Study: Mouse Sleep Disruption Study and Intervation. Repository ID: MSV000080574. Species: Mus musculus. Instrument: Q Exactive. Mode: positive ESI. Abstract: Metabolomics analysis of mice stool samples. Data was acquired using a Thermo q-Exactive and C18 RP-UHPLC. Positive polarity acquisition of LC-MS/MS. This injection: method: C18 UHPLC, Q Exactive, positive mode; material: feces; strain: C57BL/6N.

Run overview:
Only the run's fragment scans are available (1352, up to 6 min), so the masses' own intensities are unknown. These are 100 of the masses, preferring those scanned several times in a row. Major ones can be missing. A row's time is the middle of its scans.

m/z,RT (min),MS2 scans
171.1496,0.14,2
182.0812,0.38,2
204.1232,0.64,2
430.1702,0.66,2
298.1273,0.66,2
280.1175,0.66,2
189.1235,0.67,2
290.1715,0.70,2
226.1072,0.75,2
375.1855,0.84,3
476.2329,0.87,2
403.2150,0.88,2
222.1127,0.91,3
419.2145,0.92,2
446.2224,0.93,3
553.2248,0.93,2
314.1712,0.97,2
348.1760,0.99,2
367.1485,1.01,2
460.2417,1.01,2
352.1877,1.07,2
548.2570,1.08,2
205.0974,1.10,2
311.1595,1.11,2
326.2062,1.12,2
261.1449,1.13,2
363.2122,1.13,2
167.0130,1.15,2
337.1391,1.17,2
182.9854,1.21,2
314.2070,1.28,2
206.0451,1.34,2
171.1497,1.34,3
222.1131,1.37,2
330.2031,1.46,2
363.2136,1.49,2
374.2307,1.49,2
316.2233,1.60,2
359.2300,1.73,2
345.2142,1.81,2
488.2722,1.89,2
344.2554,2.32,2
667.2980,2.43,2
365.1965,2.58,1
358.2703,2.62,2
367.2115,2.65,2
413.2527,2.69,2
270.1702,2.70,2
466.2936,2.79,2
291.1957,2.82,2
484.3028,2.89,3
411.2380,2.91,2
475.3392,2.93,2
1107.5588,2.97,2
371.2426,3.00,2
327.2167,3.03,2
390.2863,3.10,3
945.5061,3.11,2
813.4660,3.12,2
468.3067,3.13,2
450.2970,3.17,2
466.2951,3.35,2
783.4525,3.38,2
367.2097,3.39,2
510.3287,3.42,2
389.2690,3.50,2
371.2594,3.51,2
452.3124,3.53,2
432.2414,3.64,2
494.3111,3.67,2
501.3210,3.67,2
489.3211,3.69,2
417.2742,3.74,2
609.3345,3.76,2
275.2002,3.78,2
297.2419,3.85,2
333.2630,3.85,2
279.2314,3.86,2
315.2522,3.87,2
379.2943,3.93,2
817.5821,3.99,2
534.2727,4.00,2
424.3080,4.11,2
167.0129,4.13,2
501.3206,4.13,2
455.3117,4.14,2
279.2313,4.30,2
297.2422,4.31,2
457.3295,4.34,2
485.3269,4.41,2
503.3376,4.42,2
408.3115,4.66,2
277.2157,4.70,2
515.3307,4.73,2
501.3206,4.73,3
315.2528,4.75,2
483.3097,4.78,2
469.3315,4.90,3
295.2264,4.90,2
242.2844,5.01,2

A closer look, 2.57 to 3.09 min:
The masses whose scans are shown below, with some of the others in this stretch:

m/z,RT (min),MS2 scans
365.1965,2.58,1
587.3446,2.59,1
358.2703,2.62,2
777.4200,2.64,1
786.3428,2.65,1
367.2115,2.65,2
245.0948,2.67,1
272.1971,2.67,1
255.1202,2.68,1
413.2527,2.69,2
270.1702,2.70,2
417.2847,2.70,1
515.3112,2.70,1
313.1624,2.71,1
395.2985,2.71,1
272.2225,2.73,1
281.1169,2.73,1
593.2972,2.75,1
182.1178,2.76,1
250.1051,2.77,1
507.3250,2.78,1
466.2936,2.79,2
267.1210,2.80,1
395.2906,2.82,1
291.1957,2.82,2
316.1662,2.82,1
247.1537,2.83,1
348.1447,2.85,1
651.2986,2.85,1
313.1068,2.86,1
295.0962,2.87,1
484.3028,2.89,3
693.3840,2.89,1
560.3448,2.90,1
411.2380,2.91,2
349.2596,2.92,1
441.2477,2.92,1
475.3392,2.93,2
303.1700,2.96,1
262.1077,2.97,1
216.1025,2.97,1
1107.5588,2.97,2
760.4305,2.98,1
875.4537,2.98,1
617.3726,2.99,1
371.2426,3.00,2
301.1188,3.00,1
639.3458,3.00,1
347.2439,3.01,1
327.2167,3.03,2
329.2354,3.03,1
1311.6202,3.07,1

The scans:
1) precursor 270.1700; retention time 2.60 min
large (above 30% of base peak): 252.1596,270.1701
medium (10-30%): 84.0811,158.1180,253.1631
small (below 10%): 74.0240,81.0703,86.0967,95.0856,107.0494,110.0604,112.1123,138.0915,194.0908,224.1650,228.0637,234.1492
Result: The ion is C14H24NO4+.
Annotated peaks: m/z 270.1701 precursor; m/z 252.1596 C14H22NO3+ (H2O lost); m/z 234.1492 C14H20NO2+ (2 H2O lost); m/z 224.1650 C13H22NO2+ (CH2O2 lost); m/z 158.1180 C8H16NO2+; m/z 138.0915 C8H12NO+; m/z 112.1123 C7H14N+; m/z 110.0604 C6H8NO+; m/z 107.0494 C7H7O+; m/z 95.0856 C7H11+; m/z 86.0967 C5H12N+; m/z 84.0811 C5H10N+; m/z 81.0703 C6H9+; m/z 74.0240 C2H4NO2+

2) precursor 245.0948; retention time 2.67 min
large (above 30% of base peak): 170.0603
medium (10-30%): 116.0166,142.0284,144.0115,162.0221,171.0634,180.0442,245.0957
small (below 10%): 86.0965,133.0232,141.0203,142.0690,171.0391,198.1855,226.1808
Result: The ion is C10H17N2O3S+. This scan alone may not settle the call. Much of the strong signal is not assigned to this ion.

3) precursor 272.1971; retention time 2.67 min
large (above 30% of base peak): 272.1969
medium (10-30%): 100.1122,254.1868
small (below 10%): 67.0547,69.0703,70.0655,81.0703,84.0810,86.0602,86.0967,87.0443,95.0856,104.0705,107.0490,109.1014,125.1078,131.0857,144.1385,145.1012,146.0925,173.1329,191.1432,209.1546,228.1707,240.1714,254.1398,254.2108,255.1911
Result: Best ion formula, uncertain: C13H26N3O3+.
Annotated peaks: m/z 272.1969 precursor; m/z 254.1868 C13H24N3O2+ (H2O lost); m/z 240.1714 C12H22N3O2+ (CH4O lost); m/z 228.1707 C11H22N3O2+ (C2H4O lost); m/z 146.0925 C5H12N3O2+; m/z 145.1012 C11H13+; m/z 144.1385 C8H18NO+; m/z 131.0857 C10H11+; m/z 125.1078 C7H13N2+; m/z 109.1014 C8H13+; m/z 107.0490 C7H7O+; m/z 104.0705 C4H10NO2+; m/z 100.1122 C6H14N+; m/z 95.0856 C7H11+; m/z 87.0443 C4H7O2+; m/z 86.0967 C5H12N+; m/z 86.0602 C4H8NO+; m/z 84.0810 C5H10N+; m/z 81.0703 C6H9+; m/z 70.0655 C4H8N+; m/z 69.0703 C5H9+; m/z 67.0547 C5H7+

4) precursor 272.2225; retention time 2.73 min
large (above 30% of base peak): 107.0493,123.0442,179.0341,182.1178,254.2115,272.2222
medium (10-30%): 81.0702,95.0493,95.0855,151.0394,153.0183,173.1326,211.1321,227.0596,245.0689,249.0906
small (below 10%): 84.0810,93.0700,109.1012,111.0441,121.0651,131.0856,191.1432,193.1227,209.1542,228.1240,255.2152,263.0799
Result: Best ion formula, uncertain: C15H30NO3+.
Annotated peaks: m/z 272.2222 precursor; m/z 254.2115 C15H28NO2+ (H2O lost); m/z 209.1542 C13H21O2+; m/z 191.1432 C13H19O+; m/z 173.1326 C13H17+; m/z 131.0856 C10H11+; m/z 123.0442 C7H7O2+; m/z 121.0651 C8H9O+; m/z 111.0441 C6H7O2+; m/z 109.1012 C8H13+; m/z 107.0493 C7H7O+; m/z 95.0855 C7H11+; m/z 95.0493 C6H7O+; m/z 93.0700 C7H9+; m/z 81.0702 C6H9+

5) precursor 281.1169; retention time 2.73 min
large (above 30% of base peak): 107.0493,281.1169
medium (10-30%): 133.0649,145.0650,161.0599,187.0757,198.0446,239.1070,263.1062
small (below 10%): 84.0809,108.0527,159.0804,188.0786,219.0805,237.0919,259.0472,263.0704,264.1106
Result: The ion is C18H17O3+.
Annotated peaks: m/z 281.1169 precursor; m/z 263.1062 C18H15O2+ (H2O lost); m/z 239.1070 C16H15O2+ (C2H2O lost); m/z 237.0919 C16H13O2+ (C2H4O lost); m/z 219.0805 C16H11O+ (C2H6O2 lost); m/z 187.0757 C12H11O2+ (C6H6O lost); m/z 161.0599 C10H9O2+; m/z 159.0804 C11H11O+; m/z 145.0650 C10H9O+; m/z 133.0649 C9H9O+; m/z 107.0493 C7H7O+

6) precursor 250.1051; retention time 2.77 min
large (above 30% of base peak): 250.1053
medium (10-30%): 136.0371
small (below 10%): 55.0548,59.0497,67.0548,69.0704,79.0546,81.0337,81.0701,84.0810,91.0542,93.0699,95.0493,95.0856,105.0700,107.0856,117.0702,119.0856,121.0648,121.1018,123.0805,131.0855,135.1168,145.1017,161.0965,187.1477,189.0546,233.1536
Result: C11H17NNaO4+; most likely C11H17NO4 as [M+Na]+. No structure assigned.
Annotated peaks: m/z 250.1053 precursor; m/z 161.0965 C11H13O+; m/z 136.0371 C5H7NNaO2+; m/z 135.1168 C10H15+; m/z 131.0855 C10H11+; m/z 123.0805 C8H11O+; m/z 121.1018 C9H13+; m/z 121.0648 C8H9O+; m/z 119.0856 C9H11+; m/z 117.0702 C9H9+; m/z 107.0856 C8H11+; m/z 105.0700 C8H9+; m/z 95.0856 C7H11+; m/z 95.0493 C6H7O+; m/z 93.0699 C7H9+; m/z 91.0542 C7H7+; m/z 84.0810 C5H10N+; m/z 81.0701 C6H9+; m/z 81.0337 C5H5O+; m/z 79.0546 C6H7+; m/z 69.0704 C5H9+; m/z 67.0548 C5H7+; m/z 59.0497 C3H7O+; m/z 55.0548 C4H7+

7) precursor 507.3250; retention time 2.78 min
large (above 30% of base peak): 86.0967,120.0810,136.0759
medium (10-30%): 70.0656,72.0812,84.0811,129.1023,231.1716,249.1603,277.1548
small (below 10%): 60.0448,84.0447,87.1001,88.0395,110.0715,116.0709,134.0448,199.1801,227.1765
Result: Fragments with one fitting formula: 120.0810 C8H10N+, 88.0395 C3H6NO2+, 86.0967 C5H12N+, 84.0811 C5H10N+, 84.0447 C4H6NO+, 72.0812 C4H10N+, 70.0656 C4H8N+. Often a marker: 120.0810 (phenylalanine immonium), 86.0967 (leucine or isoleucine immonium), 84.0811 (lysine or pipecolate immonium); isomers are possible. Candidate ion formulas, none certain: C28H47N2O4S+, score 0.32.

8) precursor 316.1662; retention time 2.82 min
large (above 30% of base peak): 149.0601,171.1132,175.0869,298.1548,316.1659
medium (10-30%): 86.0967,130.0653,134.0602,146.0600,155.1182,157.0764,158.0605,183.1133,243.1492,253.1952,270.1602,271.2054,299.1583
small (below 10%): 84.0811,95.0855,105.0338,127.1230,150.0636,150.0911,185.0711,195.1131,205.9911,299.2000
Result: [M+H]+ of C17H21N3O3; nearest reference CC(C)CC1NC(=O)C2CC3(O)c4ccccc4NC3N2C1=O, or a close isomer.
Annotated peaks: m/z 316.1659 precursor; m/z 298.1548 C17H20N3O2+ (H2O lost); m/z 270.1602 C16H20N3O+ (CH2O2 lost); m/z 243.1492 C15H19N2O+ (C2H3NO2 lost); m/z 195.1131 C10H15N2O2+; m/z 185.0711 C11H9N2O+; m/z 183.1133 C9H15N2O2+; m/z 175.0869 C10H11N2O+; m/z 171.1132 C8H15N2O2+; m/z 158.0605 C10H8NO+; m/z 157.0764 C10H9N2+; m/z 155.1182 C8H15N2O+; m/z 150.0911 C9H12NO+; m/z 146.0600 C9H8NO+; m/z 134.0602 C8H8NO+; m/z 130.0653 C9H8N+; m/z 127.1230 C7H15N2+; m/z 86.0967 C5H12N+; m/z 84.0811 C5H10N+

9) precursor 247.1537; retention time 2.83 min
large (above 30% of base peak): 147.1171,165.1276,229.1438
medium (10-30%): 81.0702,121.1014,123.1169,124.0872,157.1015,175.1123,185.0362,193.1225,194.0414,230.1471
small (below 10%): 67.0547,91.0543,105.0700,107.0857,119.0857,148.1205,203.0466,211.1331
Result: C12H23O5+; most likely C12H22O5 as [M+H]+. No structure assigned.
Annotated peaks: m/z 229.1438 C12H21O4+ (H2O lost); m/z 211.1331 C12H19O3+ (2 H2O lost); m/z 193.1225 C12H17O2+ (3 H2O lost); m/z 175.1123 C12H15O+; m/z 165.1276 C11H17O+; m/z 157.1015 C12H13+; m/z 147.1171 C11H15+; m/z 123.1169 C9H15+; m/z 121.1014 C9H13+; m/z 119.0857 C9H11+; m/z 107.0857 C8H11+; m/z 105.0700 C8H9+; m/z 91.0543 C7H7+; m/z 81.0702 C6H9+; m/z 67.0547 C5H7+

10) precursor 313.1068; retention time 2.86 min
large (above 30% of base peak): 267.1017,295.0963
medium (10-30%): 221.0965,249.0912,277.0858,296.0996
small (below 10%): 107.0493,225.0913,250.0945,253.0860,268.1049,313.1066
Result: C18H17O5+; most likely C18H16O5 as [M+H]+. No structure assigned.
Annotated peaks: m/z 313.1066 precursor; m/z 295.0963 C18H15O4+ (H2O lost); m/z 277.0858 C18H13O3+ (2 H2O lost); m/z 267.1017 C17H15O3+ (CH2O2 lost); m/z 253.0860 C16H13O3+ (C2H4O2 lost); m/z 249.0912 C17H13O2+ (CH2O2 + H2O lost); m/z 225.0913 C15H13O2+ (C3H4O3 lost); m/z 221.0965 C16H13O+ (C2H4O4 lost); m/z 107.0493 C7H7O+

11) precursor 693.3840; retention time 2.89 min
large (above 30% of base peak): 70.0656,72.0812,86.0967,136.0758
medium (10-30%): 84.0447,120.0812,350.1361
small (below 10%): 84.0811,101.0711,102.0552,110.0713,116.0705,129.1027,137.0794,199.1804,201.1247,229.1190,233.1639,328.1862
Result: Fragments with one fitting formula: 120.0812 C8H10N+, 116.0705 C5H10NO2+, 102.0552 C4H8NO2+, 86.0967 C5H12N+, 84.0811 C5H10N+, 84.0447 C4H6NO+, 72.0812 C4H10N+, 70.0656 C4H8N+. Often a marker: 120.0812 (phenylalanine immonium), 86.0967 (leucine or isoleucine immonium), 70.0656 (proline immonium); isomers are possible.

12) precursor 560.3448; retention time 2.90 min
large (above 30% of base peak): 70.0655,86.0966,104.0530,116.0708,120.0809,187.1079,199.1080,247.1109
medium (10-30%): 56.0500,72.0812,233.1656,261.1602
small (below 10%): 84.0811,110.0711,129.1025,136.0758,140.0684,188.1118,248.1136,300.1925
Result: Fragments with one fitting formula: 120.0809 C8H10N+, 116.0708 C5H10NO2+, 86.0966 C5H12N+, 84.0811 C5H10N+, 72.0812 C4H10N+, 70.0655 C4H8N+, 56.0500 C3H6N+. Often a marker: 120.0809 (phenylalanine immonium), 70.0655 (proline immonium); isomers are possible.

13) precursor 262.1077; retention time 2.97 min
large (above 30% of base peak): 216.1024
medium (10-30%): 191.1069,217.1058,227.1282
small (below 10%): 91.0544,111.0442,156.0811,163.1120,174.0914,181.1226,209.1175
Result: C14H16NO4+; most likely C14H15NO4 as [M+H]+. No structure assigned.
Annotated peaks: m/z 216.1024 C13H14NO2+ (CH2O2 lost); m/z 191.1069 C12H15O2+ (C2HNO2 lost); m/z 174.0914 C11H12NO+ (C3H4O3 lost); m/z 163.1120 C11H15O+ (C3HNO3 lost); m/z 156.0811 C11H10N+; m/z 111.0442 C6H7O2+; m/z 91.0544 C7H7+

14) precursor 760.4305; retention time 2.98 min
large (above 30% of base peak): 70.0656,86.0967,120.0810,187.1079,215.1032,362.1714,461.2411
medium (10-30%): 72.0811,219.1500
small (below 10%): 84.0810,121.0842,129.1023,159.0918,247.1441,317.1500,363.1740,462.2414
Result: C37H58N7O10+; most likely C37H57N7O10 as [M+H]+. No structure assigned. This scan alone may not settle the call.
Annotated peaks: m/z 462.2414 C27H32N3O4+; m/z 247.1441 C14H19N2O2+; m/z 219.1500 C13H19N2O+; m/z 187.1079 C8H15N2O3+; m/z 159.0918 C10H11N2+; m/z 129.1023 C6H13N2O+; m/z 120.0810 C8H10N+; m/z 86.0967 C5H12N+; m/z 84.0810 C5H10N+; m/z 72.0811 C4H10N+; m/z 70.0656 C4H8N+

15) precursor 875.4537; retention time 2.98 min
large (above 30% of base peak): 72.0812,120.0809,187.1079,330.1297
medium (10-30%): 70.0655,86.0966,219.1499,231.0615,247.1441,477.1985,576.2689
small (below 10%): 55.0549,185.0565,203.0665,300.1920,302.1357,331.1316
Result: C41H63N8O13+; most likely C41H62N8O13 as [M+H]+. No structure assigned. This scan alone may not settle the call.
Annotated peaks: m/z 247.1441 C14H19N2O2+; m/z 219.1499 C13H19N2O+; m/z 187.1079 C8H15N2O3+; m/z 120.0809 C8H10N+; m/z 86.0966 C5H12N+; m/z 72.0812 C4H10N+; m/z 70.0655 C4H8N+; m/z 55.0549 C4H7+

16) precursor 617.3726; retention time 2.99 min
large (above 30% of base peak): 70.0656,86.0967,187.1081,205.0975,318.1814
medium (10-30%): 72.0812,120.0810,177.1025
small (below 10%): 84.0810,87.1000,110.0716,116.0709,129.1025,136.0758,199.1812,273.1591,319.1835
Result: Fragments with one fitting formula: 120.0810 C8H10N+, 116.0709 C5H10NO2+, 86.0967 C5H12N+, 84.0810 C5H10N+, 72.0812 C4H10N+, 70.0656 C4H8N+. Often a marker: 120.0810 (phenylalanine immonium), 86.0967 (leucine or isoleucine immonium), 70.0656 (proline immonium); isomers are possible.

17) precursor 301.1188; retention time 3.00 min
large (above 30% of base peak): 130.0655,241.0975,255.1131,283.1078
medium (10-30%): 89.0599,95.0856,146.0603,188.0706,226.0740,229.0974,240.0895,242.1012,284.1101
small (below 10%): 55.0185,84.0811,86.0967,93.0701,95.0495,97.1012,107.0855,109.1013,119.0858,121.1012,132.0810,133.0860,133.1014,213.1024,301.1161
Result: C16H17N2O4+; most likely C16H16N2O4 as [M+H]+. No structure assigned.
Annotated peaks: m/z 301.1161 precursor; m/z 283.1078 C16H15N2O3+ (H2O lost); m/z 255.1131 C15H15N2O2+ (CH2O2 lost); m/z 241.0975 C14H13N2O2+ (C2H4O2 lost); m/z 240.0895 C14H12N2O2+•; m/z 229.0974 C13H13N2O2+ (C3H4O2 lost); m/z 226.0740 C13H10N2O2+•; m/z 213.1024 C13H13N2O+ (C3H4O3 lost); m/z 188.0706 C11H10NO2+; m/z 146.0603 C9H8NO+; m/z 133.1014 C10H13+; m/z 132.0810 C9H10N+; m/z 130.0655 C9H8N+; m/z 121.1012 C9H13+; m/z 119.0858 C9H11+; m/z 109.1013 C8H13+; m/z 107.0855 C8H11+; m/z 95.0856 C7H11+; m/z 95.0495 C6H7O+; m/z 93.0701 C7H9+; m/z 84.0811 C5H10N+; m/z 55.0185 C3H3O+

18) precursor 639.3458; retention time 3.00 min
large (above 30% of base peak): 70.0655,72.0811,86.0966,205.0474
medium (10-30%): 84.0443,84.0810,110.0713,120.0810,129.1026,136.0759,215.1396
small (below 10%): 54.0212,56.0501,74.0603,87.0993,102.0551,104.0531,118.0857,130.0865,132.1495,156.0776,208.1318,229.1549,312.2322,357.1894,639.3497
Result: C31H48N6NaO7+; most likely C31H48N6O7 as [M+Na]+. No structure assigned. This ion alone may not settle the call.
Annotated peaks: m/z 639.3497 precursor; m/z 208.1318 C10H19NNaO2+; m/z 136.0759 C8H10NO+; m/z 132.1495 C6H18N3+; m/z 130.0865 C6H12NO2+; m/z 129.1026 C6H13N2O+; m/z 120.0810 C8H10N+; m/z 118.0857 C5H12NO2+; m/z 110.0713 C5H8N3+; m/z 102.0551 C4H8NO2+; m/z 86.0966 C5H12N+; m/z 84.0810 C5H10N+; m/z 84.0443 C4H6NO+; m/z 74.0603 C3H8NO+; m/z 72.0811 C4H10N+; m/z 70.0655 C4H8N+; m/z 56.0501 C3H6N+

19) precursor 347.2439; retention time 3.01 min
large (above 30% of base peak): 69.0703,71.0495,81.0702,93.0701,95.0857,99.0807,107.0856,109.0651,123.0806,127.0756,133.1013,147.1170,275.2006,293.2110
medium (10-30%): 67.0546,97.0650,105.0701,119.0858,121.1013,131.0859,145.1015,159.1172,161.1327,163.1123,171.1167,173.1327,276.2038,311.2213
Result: C18H35O6+; most likely C18H34O6 as [M+H]+. No structure assigned.
Annotated peaks: m/z 311.2213 C18H31O4+ (2 H2O lost); m/z 293.2110 C18H29O3+ (3 H2O lost); m/z 275.2006 C18H27O2+; m/z 173.1327 C13H17+; m/z 171.1167 C13H15+; m/z 163.1123 C11H15O+; m/z 161.1327 C12H17+; m/z 159.1172 C12H15+; m/z 147.1170 C11H15+; m/z 145.1015 C11H13+; m/z 133.1013 C10H13+; m/z 131.0859 C10H11+; m/z 127.0756 C7H11O2+; m/z 123.0806 C8H11O+; m/z 121.1013 C9H13+; m/z 119.0858 C9H11+; m/z 109.0651 C7H9O+; m/z 107.0856 C8H11+; m/z 105.0701 C8H9+; m/z 99.0807 C6H11O+; m/z 97.0650 C6H9O+; m/z 95.0857 C7H11+; m/z 93.0701 C7H9+; m/z 81.0702 C6H9+; m/z 71.0495 C4H7O+; m/z 69.0703 C5H9+; m/z 67.0546 C5H7+

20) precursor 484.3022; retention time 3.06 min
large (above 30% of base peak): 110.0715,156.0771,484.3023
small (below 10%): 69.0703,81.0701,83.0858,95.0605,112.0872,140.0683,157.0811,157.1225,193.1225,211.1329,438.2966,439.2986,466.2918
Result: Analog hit: a known compound | CCCCCCCCCCCC(=O)NC(Cc1c[nH]cn1)C(=O)O | [M+H]+ | delta +146.0579 | +C6H10O4. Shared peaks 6, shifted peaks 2. Likely C24H41N3O7, observed as [M+H]+. Treat the relationship as a lead only.
Annotated peaks: m/z 484.3023 precursor; m/z 466.2918 C24H40N3O6+ (H2O lost); m/z 438.2966 C23H40N3O5+ (CH2O2 lost); m/z 156.0771 C6H10N3O2+; m/z 112.0872 C5H10N3+; m/z 110.0715 C5H8N3+; m/z 95.0605 C5H7N2+; m/z 81.0701 C6H9+

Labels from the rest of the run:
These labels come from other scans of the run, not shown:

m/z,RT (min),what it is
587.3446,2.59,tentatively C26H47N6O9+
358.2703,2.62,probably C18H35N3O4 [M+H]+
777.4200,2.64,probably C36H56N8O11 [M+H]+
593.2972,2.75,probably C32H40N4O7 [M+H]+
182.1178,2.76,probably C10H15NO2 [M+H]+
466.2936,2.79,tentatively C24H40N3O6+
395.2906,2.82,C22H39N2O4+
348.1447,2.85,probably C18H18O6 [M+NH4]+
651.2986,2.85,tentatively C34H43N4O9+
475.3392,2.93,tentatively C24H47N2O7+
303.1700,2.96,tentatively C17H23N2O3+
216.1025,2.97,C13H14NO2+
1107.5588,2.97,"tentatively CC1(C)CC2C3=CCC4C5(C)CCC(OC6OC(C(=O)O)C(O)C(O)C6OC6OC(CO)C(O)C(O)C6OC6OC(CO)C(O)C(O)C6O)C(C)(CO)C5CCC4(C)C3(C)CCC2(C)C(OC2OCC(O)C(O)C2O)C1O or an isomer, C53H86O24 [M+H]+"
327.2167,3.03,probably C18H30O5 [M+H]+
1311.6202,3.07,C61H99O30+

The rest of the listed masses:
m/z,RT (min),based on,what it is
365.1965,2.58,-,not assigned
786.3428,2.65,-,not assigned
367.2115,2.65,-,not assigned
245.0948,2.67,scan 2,probably C10H17N2O3S+ (the spectrum may be mixed)
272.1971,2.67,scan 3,tentatively C13H26N3O3+
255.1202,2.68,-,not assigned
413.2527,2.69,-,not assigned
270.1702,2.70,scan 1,C14H24NO4+
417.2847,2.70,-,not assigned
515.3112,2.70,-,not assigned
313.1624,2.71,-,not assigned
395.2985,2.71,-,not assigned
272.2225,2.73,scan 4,tentatively C15H30NO3+
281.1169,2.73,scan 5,C18H17O3+
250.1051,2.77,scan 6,probably C11H17NO4 [M+Na]+
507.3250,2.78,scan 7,not assigned
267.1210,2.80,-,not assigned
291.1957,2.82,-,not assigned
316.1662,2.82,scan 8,"tentatively CC(C)CC1NC(=O)C2CC3(O)c4ccccc4NC3N2C1=O or an isomer, C17H21N3O3 [M+H]+"
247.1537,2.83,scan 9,probably C12H22O5 [M+H]+
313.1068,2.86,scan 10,probably C18H16O5 [M+H]+
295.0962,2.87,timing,probably [M+H-H2O]+ of the molecule that gives 313.1068 (C18H16O5)
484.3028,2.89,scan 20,probably C24H41N3O7 [M+H]+
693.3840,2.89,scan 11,not assigned
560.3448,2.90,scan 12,not assigned
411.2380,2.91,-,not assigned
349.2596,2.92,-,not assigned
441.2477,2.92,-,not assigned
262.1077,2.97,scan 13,probably C14H15NO4 [M+H]+
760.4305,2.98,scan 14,probably C37H57N7O10 [M+H]+
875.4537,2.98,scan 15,probably C41H62N8O13 [M+H]+
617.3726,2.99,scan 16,not assigned
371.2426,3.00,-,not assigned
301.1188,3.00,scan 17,probably C16H16N2O4 [M+H]+
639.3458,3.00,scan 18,probably C31H48N6O7 [M+Na]+
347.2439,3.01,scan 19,probably C18H34O6 [M+H]+
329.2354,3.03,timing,probably [M+H-H2O]+ of the molecule that gives 347.2439 (C18H34O6)

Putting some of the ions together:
- At 2.86 min, 2 masses probably come from one molecule, C18H16O5: 313.1068 [M+H]+ and 295.0962 [M+H-H2O]+.
- At 3.01 min, 2 masses probably come from one molecule, C18H34O6: 347.2439 [M+H]+ and 329.2354 [M+H-H2O]+.